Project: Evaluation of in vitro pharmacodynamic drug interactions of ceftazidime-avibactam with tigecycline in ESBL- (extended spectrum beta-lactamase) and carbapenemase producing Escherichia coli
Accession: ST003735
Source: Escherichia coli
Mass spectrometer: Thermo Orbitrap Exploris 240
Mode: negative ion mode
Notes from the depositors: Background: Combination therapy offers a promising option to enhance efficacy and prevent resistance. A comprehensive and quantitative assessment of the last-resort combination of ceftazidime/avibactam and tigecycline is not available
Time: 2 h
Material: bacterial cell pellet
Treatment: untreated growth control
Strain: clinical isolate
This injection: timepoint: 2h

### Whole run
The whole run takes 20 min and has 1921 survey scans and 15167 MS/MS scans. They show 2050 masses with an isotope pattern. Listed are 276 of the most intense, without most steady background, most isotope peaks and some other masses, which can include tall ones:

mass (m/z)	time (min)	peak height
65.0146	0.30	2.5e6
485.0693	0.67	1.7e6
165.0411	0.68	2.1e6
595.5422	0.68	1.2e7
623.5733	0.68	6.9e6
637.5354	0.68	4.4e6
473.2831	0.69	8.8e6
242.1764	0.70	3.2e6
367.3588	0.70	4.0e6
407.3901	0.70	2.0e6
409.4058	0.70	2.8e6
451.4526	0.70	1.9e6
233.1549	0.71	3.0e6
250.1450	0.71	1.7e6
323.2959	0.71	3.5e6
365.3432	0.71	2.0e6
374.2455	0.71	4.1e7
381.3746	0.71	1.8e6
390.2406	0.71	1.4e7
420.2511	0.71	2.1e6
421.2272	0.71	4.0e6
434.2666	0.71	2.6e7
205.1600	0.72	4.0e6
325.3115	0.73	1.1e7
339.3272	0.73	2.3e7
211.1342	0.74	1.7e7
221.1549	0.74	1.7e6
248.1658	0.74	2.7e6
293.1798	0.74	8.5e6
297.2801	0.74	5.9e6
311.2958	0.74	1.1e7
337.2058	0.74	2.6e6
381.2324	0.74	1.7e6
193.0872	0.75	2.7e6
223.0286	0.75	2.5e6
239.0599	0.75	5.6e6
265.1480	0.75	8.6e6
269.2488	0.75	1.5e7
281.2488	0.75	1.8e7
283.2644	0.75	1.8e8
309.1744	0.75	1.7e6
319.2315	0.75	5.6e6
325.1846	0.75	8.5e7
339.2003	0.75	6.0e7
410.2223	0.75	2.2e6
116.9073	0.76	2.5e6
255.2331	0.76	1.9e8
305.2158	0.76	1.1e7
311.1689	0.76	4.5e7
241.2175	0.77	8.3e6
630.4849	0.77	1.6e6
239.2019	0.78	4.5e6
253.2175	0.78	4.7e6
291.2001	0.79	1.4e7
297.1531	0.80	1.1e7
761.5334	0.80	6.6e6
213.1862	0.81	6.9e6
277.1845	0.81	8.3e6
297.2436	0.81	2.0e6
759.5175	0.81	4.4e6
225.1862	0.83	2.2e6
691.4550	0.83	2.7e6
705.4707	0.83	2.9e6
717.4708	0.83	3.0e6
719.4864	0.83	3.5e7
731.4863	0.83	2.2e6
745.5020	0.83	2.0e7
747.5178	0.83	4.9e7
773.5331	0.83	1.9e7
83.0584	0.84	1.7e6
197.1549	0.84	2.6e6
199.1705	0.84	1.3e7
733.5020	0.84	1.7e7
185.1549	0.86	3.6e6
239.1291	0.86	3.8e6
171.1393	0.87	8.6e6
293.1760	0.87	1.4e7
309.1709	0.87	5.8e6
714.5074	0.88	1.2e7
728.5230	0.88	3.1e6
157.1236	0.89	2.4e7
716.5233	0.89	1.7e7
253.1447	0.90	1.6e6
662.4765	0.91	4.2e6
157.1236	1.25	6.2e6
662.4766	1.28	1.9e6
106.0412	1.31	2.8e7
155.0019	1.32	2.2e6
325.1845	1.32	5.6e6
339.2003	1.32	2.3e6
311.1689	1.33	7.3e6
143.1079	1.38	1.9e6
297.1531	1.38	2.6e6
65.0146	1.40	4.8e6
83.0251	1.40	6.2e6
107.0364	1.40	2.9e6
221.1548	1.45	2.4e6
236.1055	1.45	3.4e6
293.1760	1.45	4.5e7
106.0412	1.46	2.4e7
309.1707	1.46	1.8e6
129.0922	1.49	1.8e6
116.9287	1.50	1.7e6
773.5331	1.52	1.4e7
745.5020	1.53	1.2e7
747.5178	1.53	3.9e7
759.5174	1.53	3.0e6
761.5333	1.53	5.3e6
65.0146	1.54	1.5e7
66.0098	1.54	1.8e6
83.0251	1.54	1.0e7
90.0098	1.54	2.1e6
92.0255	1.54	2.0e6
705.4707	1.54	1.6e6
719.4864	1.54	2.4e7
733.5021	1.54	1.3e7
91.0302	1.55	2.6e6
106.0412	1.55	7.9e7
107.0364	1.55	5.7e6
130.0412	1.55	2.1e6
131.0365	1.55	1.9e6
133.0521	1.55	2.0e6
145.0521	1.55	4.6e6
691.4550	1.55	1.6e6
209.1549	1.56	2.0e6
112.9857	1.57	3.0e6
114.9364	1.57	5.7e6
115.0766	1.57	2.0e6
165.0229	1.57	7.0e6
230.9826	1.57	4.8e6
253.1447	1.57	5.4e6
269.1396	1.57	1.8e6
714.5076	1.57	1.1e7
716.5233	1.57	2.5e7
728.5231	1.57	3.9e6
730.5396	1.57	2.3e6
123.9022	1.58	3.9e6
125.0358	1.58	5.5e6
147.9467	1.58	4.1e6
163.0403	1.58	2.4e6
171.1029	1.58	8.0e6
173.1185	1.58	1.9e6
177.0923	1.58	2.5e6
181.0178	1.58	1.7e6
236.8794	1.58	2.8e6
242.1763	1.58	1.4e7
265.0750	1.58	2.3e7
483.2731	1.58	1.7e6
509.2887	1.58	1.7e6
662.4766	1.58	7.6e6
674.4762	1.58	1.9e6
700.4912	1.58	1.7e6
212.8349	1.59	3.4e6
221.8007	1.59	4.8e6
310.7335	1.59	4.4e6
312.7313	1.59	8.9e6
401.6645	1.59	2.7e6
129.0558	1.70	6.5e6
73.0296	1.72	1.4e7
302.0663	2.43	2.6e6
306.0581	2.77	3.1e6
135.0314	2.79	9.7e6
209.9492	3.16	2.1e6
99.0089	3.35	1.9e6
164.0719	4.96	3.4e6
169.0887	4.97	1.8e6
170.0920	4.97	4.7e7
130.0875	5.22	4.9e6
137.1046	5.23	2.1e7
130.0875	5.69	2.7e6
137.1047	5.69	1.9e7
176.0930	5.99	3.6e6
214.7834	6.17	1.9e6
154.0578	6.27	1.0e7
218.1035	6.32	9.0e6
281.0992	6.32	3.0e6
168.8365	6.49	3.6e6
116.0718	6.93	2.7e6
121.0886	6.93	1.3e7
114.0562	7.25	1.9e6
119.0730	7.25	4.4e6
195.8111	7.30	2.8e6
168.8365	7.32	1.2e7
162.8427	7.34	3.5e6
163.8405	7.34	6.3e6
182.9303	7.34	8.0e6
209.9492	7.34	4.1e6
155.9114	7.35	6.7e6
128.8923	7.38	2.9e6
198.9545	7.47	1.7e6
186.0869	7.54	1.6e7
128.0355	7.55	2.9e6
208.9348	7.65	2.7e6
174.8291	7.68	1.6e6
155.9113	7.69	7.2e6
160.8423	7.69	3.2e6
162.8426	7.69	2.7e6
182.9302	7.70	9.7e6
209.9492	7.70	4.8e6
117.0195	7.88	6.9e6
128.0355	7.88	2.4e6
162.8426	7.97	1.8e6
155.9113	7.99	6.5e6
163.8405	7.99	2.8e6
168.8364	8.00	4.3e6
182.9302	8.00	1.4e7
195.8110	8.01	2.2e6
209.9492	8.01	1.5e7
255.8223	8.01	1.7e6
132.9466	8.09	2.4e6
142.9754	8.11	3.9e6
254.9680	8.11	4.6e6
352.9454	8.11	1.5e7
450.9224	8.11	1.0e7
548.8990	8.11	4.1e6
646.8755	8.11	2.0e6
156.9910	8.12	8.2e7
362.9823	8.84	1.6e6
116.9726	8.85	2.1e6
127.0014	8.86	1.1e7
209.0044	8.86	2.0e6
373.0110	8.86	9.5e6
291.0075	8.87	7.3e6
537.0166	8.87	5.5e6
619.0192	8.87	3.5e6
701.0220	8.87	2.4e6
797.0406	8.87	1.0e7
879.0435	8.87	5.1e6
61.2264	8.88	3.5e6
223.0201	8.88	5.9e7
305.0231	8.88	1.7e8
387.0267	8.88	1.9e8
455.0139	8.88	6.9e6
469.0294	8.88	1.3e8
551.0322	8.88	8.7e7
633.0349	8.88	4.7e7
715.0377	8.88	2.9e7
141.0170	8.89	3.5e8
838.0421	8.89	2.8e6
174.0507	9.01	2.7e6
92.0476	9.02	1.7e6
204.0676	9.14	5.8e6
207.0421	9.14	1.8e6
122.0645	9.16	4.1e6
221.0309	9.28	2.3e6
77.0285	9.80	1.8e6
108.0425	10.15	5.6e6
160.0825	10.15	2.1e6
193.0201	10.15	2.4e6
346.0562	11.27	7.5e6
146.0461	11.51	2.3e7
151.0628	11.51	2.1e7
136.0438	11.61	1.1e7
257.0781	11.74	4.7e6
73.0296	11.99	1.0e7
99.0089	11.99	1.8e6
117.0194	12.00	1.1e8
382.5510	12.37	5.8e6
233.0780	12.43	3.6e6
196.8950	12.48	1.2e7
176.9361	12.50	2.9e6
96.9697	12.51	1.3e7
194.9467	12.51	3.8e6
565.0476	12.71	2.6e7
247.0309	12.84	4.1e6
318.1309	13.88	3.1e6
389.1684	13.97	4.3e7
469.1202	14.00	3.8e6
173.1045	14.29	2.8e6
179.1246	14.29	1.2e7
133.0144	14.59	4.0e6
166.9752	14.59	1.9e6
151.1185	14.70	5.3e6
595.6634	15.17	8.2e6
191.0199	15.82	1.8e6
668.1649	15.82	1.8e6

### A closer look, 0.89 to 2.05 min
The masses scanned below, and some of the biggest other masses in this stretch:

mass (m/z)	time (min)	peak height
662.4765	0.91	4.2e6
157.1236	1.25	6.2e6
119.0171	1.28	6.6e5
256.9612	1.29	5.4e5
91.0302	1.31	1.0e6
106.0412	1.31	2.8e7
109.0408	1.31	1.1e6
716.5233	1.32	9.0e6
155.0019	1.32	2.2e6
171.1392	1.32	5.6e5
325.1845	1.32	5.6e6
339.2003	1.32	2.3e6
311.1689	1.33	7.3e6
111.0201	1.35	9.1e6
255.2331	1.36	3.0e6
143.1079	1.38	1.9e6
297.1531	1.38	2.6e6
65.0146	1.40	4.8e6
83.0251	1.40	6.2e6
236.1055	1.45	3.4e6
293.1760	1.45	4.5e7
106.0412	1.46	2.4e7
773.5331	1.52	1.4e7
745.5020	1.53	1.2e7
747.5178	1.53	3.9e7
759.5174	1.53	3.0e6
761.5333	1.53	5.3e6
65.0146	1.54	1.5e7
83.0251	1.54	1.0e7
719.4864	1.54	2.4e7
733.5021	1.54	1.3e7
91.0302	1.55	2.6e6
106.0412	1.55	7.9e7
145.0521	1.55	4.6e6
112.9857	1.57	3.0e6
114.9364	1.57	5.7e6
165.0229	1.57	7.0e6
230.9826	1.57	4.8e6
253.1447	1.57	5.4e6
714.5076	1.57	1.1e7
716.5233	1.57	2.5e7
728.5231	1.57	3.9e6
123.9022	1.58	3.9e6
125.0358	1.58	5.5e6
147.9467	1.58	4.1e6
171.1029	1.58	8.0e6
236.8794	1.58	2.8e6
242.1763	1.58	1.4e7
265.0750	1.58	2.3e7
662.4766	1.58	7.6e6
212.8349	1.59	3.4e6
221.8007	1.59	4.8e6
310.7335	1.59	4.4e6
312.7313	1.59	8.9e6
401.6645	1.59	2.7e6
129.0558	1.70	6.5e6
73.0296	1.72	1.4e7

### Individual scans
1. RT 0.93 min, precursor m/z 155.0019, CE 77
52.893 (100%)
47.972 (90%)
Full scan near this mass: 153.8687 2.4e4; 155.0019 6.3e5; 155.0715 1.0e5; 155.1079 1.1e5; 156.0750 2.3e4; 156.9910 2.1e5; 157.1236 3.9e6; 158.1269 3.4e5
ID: Ion formula probably C3H7O5S-. A better scan would help confirm this.

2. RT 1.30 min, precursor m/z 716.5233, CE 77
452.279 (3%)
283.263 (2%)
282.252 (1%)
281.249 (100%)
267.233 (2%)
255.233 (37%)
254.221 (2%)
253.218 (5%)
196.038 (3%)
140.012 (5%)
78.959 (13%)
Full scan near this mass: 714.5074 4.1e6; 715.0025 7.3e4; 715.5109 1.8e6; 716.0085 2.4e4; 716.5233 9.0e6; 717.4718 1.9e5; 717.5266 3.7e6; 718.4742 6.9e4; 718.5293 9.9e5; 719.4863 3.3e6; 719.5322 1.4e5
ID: PE 16:0_18:1, C39H76NO8P, [M-H]-; phosphatidylethanolamine by its class-specific fragments. Chain lengths come from the fragments; sn-positions and double-bond positions are open.
Peaks:
- 78.959 O3P-
- 140.012 C2H7NO4P-
- 253.218 C16H29O2-
- 255.233 C16H31O2-
- 281.249 C18H33O2-

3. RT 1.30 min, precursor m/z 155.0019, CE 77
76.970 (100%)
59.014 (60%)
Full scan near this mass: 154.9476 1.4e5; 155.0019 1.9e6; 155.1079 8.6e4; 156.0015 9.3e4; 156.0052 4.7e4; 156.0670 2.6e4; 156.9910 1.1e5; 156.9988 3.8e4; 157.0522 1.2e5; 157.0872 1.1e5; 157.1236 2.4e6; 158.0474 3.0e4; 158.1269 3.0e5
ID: Ion formula probably C3H7O5S-.
Peaks:
- 59.014 C2H3O2- (loss of CH4O3S)
- 76.970 CHO2S- (loss of C2H6O3)
Possible structures (probability):
- LLQ, O=S(=O)(O)CC(O)CO as [M-H]- (6%)
- methyl hydroxymethanesulfinate, COS(=O)CO as [M+HCOO]- (4%)
- 1,2,3-trihydroxypropane-1-sulfinic acid, O=S(O)C(O)C(O)CO as [M-H]- (4%)
- none of these (86%)

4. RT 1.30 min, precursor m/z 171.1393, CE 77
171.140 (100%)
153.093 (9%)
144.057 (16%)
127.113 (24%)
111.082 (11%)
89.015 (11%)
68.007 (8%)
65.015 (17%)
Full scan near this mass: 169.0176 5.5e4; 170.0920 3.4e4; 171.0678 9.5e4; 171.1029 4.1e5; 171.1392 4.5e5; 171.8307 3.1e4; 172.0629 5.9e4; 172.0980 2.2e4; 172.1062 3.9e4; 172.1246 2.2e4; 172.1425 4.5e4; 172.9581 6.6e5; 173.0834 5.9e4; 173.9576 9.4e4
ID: Ion C10H19O2-, likely [M-H]- of C10H20O2; structure open. The spectrum may be mixed.

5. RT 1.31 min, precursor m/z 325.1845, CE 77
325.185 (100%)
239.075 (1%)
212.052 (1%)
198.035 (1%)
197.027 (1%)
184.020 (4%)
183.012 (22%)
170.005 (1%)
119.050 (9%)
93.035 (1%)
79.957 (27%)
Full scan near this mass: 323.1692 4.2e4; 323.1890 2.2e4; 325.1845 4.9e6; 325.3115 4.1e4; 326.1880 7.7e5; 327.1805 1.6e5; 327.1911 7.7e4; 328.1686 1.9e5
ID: Ion C18H29O3S-, likely [M-H]- of C18H30O3S; structure open.
Peaks:
- 119.050 C8H7O-
- 183.012 C8H7O3S- (loss of C10H22)
- 184.020 C8H8O3S-•
- 197.027 C9H9O3S- (loss of C9H20)
- 325.185 precursor
Possible structures for C18H30O3S [M-H]- (probability):
- 4-dodecan-3-ylbenzenesulfonic acid, CCCCCCCCCC(CC)c1ccc(S(=O)(=O)O)cc1 (14%)
- 2-dodecan-3-ylbenzenesulfonic acid, CCCCCCCCCC(CC)c1ccccc1S(=O)(=O)O (5%)
- 4-dodecan-2-ylbenzenesulfonic acid, CCCCCCCCCCC(C)c1ccc(S(=O)(=O)O)cc1 (5%)
- none of these (76%)

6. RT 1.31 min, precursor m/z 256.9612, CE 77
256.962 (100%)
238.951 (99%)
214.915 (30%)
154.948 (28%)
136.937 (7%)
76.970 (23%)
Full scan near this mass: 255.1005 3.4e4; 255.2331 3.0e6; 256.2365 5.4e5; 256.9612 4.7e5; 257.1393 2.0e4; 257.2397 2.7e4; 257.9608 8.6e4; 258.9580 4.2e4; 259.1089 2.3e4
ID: Likely inorganic or metal-containing ion.

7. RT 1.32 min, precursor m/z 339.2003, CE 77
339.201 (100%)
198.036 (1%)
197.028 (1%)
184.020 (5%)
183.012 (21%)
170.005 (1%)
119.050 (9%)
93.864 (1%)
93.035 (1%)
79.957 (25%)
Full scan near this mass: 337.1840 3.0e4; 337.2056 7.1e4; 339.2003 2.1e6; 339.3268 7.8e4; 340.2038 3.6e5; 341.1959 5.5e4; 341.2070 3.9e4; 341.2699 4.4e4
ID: Probably not a sample metabolite as such: calcium adduct ion, CaC13H35N2O3S-.

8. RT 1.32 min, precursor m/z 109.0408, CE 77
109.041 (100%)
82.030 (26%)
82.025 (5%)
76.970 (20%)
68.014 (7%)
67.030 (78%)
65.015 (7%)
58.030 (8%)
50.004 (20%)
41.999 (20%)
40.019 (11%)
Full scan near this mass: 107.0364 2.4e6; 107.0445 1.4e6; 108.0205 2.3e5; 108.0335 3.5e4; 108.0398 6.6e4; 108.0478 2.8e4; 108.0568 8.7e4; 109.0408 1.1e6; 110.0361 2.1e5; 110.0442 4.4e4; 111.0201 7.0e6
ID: Ion C5H5N2O-, likely [M-H]- of C5H6N2O; structure open.
Peaks:
- 40.019 C2H2N- (loss of C3H3NO)
- 41.999 CNO- (loss of C4H5N)
- 50.004 C3N- (loss of C2H5NO)
- 65.015 C3HN2- (loss of C2H4O)
- 67.030 C3H3N2- (loss of C2H2O)
- 68.014 C3H2NO- (loss of C2H3N)
- 82.030 C4H4NO- (loss of HCN)
- 109.041 precursor
Possible structures for C5H6N2O [M-H]- (probability):
- N-[(Z)-2-cyanoethenyl]acetamide, CC(=O)NC=CC#N (31%)
- N-(1-cyanoethenyl)acetamide, C=C(C#N)NC(C)=O (8%)
- none of these (61%)

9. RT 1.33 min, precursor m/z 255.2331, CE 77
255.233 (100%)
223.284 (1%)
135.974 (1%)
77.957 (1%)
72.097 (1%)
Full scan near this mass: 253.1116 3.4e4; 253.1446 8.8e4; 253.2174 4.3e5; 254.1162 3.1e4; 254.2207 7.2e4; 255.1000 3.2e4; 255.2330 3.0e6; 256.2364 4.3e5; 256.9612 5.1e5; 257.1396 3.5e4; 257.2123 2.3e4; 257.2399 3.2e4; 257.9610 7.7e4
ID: Composition C16H31O2-; not identified further. May be an in-source fragment.

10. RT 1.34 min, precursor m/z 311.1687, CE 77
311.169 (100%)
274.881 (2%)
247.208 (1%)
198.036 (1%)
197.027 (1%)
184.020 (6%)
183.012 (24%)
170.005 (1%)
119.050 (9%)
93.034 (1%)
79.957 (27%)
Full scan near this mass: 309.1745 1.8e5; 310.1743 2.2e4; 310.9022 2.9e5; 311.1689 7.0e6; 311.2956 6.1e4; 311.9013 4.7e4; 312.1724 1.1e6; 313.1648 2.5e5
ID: Ion C17H27O3S-, likely [M-H]- of C17H28O3S; structure open.
Peaks:
- 119.050 C8H7O- (loss of C9H20O2S)
- 183.012 C8H7O3S- (loss of C9H20)
- 184.020 C8H8O3S-•
- 197.027 C9H9O3S- (loss of C8H18)
- 311.169 precursor
Possible structures for C17H28O3S [M-H]- (probability):
- 4-undecan-3-ylbenzenesulfonic acid, CCCCCCCCC(CC)c1ccc(S(=O)(=O)O)cc1 (14%)
- 4-undecan-2-ylbenzenesulfonic acid, CCCCCCCCCC(C)c1ccc(S(=O)(=O)O)cc1 (8%)
- none of these (78%)

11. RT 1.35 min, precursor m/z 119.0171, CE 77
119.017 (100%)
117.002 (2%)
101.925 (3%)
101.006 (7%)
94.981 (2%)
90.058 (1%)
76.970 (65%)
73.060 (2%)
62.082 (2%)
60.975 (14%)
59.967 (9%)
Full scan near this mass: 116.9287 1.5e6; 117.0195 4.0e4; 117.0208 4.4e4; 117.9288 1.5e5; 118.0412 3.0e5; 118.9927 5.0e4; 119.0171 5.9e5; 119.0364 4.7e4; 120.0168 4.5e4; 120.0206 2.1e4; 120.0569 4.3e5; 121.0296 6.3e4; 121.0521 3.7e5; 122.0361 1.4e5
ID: Ion formula probably C4H7O2S-. Class: Sulfonyls.
Peaks:
- 60.975 CHOS- (loss of C3H6O)
- 76.970 CHO2S- (loss of C3H6)
- 101.006 C4H5OS- (loss of H2O)
- 119.017 precursor

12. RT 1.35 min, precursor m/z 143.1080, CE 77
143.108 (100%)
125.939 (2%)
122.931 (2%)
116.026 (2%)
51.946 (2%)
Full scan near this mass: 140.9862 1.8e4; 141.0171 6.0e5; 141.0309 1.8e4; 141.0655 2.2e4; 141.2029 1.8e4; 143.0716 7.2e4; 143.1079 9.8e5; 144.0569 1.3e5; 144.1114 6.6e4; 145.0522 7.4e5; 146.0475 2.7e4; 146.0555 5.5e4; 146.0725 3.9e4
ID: Composition C8H15O2-; not identified further.

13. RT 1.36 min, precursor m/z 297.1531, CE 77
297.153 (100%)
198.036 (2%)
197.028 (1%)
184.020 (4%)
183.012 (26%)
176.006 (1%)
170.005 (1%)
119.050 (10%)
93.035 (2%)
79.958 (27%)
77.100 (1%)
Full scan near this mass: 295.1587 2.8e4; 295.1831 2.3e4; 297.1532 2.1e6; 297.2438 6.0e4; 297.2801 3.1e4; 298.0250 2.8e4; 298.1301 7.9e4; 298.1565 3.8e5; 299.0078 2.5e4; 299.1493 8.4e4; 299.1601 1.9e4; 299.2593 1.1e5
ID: Tentatively 4-decan-3-ylbenzenesulfonic acid, CCCCCCCC(CC)c1ccc(S(=O)(=O)O)cc1 or a related isomer (C16H26O3S, [M-H]-). Class: Benzene and substituted derivatives.
Peaks:
- 93.035 C6H5O-
- 119.050 C8H7O- (loss of C8H18O2S)
- 183.012 C8H7O3S- (loss of C8H18)
- 184.020 C8H8O3S-•
- 197.028 C9H9O3S- (loss of C7H16)
- 297.153 precursor
Possible structures for C16H26O3S [M-H]- (probability):
- 4-decan-3-ylbenzenesulfonic acid, CCCCCCCC(CC)c1ccc(S(=O)(=O)O)cc1 (26%)
- 4-decan-5-ylbenzenesulfonic acid, CCCCCC(CCCC)c1ccc(S(=O)(=O)O)cc1 (13%)
- C10-LAS, CCCCCCC(CCC)c1ccc(S(=O)(=O)O)cc1 (10%)
- 4-decan-2-ylbenzenesulfonic acid, CCCCCCCCC(C)c1ccc(S(=O)(=O)O)cc1 (9%)
- none of these (42%)

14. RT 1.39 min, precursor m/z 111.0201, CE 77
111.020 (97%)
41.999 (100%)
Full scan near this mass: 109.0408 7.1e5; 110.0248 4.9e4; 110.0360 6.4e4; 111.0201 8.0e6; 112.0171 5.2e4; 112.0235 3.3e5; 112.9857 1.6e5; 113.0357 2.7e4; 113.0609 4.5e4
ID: Composition C4H3N2O2-; not identified further. A better scan would help confirm this.
Peaks:
- 41.999 CNO- (loss of C3H3NO)
- 111.020 precursor

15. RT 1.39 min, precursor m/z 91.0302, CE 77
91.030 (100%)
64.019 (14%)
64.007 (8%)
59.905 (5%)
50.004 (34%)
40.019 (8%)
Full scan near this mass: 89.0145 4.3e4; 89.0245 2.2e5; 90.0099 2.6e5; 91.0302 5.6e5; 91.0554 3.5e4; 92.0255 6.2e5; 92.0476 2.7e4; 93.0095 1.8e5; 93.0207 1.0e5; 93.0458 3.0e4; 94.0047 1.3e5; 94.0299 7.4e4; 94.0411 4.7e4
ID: Composition C5H3N2-; not identified further.
Peaks:
- 50.004 C3N- (loss of C2H3N)
- 64.007 C3N2-•
- 64.019 C4H2N- (loss of HCN)
- 91.030 precursor

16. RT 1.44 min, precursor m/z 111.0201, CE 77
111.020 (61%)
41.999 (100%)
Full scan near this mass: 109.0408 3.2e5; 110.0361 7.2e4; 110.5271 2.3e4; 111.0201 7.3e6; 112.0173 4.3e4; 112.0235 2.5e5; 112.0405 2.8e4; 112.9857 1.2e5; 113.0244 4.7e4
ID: Composition C4H3N2O2-; not identified further. A better scan would help confirm this.
Peaks:
- 41.999 CNO- (loss of C3H3NO)
- 111.020 precursor

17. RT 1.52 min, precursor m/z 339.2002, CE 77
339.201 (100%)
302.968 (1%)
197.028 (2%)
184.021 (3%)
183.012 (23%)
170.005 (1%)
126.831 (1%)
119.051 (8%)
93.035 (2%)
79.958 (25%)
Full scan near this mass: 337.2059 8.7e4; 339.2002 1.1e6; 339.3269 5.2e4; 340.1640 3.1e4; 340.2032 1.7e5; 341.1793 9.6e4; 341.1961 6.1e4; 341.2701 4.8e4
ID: Probably not a sample metabolite as such: calcium adduct ion, CaC13H35N2O3S-.

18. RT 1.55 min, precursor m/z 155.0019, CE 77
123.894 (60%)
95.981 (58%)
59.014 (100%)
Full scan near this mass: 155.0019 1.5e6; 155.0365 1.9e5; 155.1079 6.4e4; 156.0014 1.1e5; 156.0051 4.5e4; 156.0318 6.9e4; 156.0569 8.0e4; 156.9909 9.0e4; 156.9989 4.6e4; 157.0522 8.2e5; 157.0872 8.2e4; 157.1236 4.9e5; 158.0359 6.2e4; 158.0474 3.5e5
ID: Ion formula probably C3H7O5S-.

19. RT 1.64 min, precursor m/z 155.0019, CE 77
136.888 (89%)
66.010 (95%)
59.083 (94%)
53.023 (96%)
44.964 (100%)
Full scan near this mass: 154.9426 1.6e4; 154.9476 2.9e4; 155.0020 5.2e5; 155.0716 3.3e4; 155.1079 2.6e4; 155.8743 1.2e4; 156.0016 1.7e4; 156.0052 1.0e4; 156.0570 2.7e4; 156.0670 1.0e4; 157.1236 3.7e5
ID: Ion formula probably C3H7O5S-. A better scan would help confirm this. Some main peaks are unassigned, so the spectrum may be mixed.

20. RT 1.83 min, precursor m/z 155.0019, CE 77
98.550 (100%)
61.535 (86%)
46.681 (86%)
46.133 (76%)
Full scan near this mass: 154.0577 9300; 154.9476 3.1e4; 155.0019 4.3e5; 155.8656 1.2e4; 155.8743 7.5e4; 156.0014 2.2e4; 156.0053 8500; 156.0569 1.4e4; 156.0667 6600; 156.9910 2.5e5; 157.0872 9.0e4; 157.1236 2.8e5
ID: Ion formula probably C3H7O5S-. A better scan would help confirm this. Some main peaks are unassigned, so the spectrum may be mixed.

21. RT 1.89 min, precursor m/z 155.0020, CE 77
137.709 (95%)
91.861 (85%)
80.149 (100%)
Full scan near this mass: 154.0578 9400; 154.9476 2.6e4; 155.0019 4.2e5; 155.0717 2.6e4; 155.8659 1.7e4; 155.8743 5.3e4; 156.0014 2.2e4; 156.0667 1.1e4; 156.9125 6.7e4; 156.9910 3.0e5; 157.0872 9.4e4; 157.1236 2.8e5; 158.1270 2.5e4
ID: Ion formula probably C3H7O5S-. A better scan would help confirm this. Some main peaks are unassigned, so the spectrum may be mixed.

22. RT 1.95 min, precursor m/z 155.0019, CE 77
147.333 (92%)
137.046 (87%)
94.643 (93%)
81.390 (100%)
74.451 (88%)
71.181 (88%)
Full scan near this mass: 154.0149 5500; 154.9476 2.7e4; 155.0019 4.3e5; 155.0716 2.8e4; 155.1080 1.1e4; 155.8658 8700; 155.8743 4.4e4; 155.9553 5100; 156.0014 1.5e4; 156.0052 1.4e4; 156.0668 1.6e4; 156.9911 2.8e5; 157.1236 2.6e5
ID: Ion formula probably C3H7O5S-. A better scan would help confirm this. Some main peaks are unassigned, so the spectrum may be mixed.

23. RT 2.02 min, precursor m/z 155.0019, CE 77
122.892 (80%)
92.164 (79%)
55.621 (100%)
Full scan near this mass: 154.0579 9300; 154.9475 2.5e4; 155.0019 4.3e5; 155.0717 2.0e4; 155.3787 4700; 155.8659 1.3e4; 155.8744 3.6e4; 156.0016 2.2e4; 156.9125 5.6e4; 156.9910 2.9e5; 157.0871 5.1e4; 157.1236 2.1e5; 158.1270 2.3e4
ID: Ion formula probably C3H7O5S-. A better scan would help confirm this. Some main peaks are unassigned, so the spectrum may be mixed.

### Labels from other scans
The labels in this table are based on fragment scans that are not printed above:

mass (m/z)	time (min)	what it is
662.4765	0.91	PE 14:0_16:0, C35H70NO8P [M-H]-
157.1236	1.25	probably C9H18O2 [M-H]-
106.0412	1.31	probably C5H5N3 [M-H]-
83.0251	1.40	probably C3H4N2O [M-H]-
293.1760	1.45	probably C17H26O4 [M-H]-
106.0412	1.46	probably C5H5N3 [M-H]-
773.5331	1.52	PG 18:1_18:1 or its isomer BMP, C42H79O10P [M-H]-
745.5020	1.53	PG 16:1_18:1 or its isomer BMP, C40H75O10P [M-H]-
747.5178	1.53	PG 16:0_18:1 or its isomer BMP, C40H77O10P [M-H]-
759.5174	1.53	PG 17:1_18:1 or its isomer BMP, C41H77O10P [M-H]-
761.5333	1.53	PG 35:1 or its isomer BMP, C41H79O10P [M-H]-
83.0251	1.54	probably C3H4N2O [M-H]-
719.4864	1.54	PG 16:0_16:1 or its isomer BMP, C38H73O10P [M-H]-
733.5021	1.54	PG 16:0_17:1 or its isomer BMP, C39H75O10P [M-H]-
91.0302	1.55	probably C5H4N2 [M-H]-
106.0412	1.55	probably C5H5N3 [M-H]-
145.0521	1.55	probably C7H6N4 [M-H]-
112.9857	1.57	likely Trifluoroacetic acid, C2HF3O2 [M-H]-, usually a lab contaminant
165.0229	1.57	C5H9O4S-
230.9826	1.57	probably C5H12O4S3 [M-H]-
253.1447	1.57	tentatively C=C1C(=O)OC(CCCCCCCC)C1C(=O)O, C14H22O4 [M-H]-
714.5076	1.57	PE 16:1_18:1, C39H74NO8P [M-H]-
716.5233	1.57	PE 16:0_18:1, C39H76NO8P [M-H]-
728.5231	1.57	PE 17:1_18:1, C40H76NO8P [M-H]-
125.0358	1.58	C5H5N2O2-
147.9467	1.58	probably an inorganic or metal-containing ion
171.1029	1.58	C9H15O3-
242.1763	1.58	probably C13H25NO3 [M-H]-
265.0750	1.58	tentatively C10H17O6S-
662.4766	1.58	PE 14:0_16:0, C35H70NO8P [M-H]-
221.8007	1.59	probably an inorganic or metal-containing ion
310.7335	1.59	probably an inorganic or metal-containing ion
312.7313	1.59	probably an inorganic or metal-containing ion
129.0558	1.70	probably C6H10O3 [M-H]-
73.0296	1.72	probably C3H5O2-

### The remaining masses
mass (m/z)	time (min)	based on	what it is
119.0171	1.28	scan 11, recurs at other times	tentatively C4H7O2S- (perhaps background, or a peak's tail)
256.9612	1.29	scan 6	probably an inorganic or metal-containing ion
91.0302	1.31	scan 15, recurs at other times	C5H3N2- (perhaps background, or a peak's tail)
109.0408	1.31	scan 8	probably C5H6N2O [M-H]-
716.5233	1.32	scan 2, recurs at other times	PE 16:0_18:1, C39H76NO8P [M-H]- (perhaps background, or a peak's tail)
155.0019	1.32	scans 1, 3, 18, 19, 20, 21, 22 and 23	tentatively C3H7O5S-
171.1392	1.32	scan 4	probably C10H20O2 [M-H]- (the spectrum may be mixed)
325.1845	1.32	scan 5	probably C18H30O3S [M-H]-
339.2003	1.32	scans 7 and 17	probably a calcium adduct ion
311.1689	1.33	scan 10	probably C17H28O3S [M-H]-
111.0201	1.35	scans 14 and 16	probably C4H3N2O2-
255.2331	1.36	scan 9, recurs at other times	probably C16H31O2- (perhaps background, or a peak's tail)
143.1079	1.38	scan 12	probably C8H15O2-
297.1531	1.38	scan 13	tentatively 4-decan-3-ylbenzenesulfonic acid or an isomer, C16H26O3S [M-H]-, usually a lab contaminant
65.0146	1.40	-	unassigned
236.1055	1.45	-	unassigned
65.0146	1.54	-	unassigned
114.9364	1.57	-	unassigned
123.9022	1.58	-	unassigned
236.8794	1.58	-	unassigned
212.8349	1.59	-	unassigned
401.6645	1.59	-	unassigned